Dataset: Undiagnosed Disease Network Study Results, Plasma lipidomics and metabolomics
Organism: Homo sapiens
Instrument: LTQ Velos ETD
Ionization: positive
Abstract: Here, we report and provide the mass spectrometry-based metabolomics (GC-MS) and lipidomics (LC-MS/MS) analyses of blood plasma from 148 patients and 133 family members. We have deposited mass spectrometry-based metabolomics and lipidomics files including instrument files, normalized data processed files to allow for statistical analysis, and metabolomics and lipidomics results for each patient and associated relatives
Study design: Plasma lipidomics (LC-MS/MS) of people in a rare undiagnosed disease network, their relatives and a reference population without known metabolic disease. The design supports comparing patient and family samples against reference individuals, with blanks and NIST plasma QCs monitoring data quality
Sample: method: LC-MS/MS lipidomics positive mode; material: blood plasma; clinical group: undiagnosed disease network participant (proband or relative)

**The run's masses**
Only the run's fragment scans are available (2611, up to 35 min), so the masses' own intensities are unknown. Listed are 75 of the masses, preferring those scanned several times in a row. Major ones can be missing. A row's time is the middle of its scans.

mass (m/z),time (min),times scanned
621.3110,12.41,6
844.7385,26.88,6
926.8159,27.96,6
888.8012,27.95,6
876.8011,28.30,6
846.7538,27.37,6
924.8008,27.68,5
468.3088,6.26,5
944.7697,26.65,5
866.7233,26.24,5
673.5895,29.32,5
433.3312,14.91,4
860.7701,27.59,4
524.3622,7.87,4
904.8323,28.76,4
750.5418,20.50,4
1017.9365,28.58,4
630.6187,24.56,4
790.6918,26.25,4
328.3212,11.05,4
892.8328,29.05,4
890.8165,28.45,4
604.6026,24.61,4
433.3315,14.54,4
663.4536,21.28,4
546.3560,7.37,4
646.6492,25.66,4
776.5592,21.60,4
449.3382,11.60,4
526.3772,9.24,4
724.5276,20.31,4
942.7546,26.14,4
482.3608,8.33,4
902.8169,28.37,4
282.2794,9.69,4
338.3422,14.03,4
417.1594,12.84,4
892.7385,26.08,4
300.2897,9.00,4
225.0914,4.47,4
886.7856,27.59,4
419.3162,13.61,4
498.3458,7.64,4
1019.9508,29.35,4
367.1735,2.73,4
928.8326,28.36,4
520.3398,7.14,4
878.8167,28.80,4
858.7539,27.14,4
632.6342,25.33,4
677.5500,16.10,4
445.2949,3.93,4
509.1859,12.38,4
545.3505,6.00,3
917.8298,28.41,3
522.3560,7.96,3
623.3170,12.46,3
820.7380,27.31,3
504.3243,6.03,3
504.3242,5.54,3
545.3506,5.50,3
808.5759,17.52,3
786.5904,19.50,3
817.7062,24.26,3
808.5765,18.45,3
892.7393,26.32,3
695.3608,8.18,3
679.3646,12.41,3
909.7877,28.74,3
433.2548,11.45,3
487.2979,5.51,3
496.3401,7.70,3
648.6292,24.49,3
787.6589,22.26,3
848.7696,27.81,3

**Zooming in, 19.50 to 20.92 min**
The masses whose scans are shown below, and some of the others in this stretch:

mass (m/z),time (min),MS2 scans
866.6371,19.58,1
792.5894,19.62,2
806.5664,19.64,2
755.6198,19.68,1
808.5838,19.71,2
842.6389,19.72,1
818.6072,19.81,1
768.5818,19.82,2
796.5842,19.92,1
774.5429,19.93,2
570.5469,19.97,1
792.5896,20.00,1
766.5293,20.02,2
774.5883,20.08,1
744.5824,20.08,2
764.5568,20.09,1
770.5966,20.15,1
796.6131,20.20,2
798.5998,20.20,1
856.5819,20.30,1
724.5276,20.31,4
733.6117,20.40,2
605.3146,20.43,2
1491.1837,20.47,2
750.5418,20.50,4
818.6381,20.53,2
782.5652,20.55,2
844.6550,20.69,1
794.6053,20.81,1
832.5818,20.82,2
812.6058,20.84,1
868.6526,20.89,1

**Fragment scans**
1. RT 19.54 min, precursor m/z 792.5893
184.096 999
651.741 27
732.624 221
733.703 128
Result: Ion formula C46H83NO7P+; adduct and structure open. (p = 0.93).
Peaks: 184.096: C9H14NO3+

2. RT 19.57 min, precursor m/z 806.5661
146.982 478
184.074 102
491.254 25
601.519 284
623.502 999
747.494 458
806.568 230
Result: Likely the lipid PC 36:3 (C44H82NO8P, [M+Na]+). (p = 0.84).
Peaks: 146.982: C2H5NaO4P+; 747.494: C41H73NaO8P+ loss of C3H9N; 806.568: C44H82NNaO8P+ (precursor)

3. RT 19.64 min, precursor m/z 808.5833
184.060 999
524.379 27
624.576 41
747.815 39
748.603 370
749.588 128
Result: Best ion formula, uncertain: C46H83NO8P+. This scan alone may not settle the call. (p = 0.57).
Peaks: 184.060: C8H10NO4+; 749.588: C45H82O6P+ loss of CHNO2

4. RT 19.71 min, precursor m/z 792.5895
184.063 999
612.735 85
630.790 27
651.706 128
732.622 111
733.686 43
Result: Best ion formula, uncertain: C46H83NO7P+.

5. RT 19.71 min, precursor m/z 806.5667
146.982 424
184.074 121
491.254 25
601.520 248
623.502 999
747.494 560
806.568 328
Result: Likely the lipid PC 36:3 (C44H82NO8P, [M+Na]+). (p = 0.84).
Peaks: 146.982: C2H5NaO4P+; 747.494: C41H73NaO8P+ loss of C3H9N; 806.568: C44H82NNaO8P+ (precursor)

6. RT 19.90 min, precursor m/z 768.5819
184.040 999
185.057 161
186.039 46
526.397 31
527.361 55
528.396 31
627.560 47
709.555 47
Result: Best ion formula, uncertain: C44H81NO7P+. What was isolated is the M+2 isotope of that ion. (p = 0.57)

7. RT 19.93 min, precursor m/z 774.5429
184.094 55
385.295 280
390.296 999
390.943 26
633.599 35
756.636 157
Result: Best ion formula, uncertain: C45H77NO7P+. This scan alone may not settle the call.

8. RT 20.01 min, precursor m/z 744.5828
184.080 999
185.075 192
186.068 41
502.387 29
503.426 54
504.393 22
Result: Best ion formula, uncertain: C42H81NO7P+. What was isolated is the M+2 isotope of that ion.

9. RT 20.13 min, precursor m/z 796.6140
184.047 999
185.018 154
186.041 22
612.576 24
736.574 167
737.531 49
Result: Best ion formula, uncertain: C46H85NO7P+. What was isolated is the M+2 isotope of that ion.

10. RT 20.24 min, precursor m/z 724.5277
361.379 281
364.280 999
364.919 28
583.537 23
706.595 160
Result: Best ion formula, uncertain: C41H75NO7P+. This scan alone may not settle the call.

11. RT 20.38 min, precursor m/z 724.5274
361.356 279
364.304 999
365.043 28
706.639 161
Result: Best ion formula, uncertain: C41H75NO7P+. This scan alone may not settle the call.

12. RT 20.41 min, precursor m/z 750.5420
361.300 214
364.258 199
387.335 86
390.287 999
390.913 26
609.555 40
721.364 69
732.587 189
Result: Best ion formula, uncertain: C43H77NO7P+. This scan alone may not settle the call.

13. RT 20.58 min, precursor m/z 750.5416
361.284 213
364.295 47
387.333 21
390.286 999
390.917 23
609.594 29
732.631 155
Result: Ion formula C43H77NO7P+; adduct and structure open. This scan alone may not settle the call.

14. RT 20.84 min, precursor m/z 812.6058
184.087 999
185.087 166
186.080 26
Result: Best ion formula, uncertain: C46H85NO8P+. What was isolated is the M+2 isotope of that ion. (p = 0.62)

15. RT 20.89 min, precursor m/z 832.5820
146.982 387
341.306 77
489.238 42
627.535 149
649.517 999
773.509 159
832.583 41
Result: Tentatively the lipid PC 38:4 (C46H84NO8P, [M+Na]+). (p = 0.50).
Peaks: 146.982: C2H5NaO4P+; 341.306: C21H41O3+; 489.238: C25H39NaO6P+; 773.509: C43H75NaO8P+ loss of C3H9N; 832.583: C46H84NNaO8P+ (precursor)

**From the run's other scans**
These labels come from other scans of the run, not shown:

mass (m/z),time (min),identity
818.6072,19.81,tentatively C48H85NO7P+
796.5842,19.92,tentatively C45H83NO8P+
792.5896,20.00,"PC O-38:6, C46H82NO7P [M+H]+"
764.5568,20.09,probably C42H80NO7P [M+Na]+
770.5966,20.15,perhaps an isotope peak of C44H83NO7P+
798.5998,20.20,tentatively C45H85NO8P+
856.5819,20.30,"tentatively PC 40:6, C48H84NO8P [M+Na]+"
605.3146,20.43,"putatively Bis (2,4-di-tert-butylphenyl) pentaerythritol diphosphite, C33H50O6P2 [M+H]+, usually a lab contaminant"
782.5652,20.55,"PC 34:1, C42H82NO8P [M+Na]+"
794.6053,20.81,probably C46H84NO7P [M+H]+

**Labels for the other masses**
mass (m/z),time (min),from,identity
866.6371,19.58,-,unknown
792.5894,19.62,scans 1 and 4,C46H83NO7P+
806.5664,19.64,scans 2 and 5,"likely PC 36:3, C44H82NO8P [M+Na]+"
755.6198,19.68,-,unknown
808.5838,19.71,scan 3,tentatively C46H83NO8P+
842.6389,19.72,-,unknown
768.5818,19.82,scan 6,perhaps an isotope peak of C44H81NO7P+
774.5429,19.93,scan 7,tentatively C45H77NO7P+
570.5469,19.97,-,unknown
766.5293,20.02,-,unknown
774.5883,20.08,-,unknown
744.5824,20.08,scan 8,perhaps an isotope peak of C42H81NO7P+
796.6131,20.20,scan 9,perhaps an isotope peak of C46H85NO7P+
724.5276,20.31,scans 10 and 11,tentatively C41H75NO7P+
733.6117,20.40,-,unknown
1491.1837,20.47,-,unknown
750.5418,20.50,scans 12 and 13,tentatively C43H77NO7P+
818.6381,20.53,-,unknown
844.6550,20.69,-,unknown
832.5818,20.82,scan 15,"tentatively PC 38:4, C46H84NO8P [M+Na]+"
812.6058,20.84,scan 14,perhaps an isotope peak of C46H85NO8P+
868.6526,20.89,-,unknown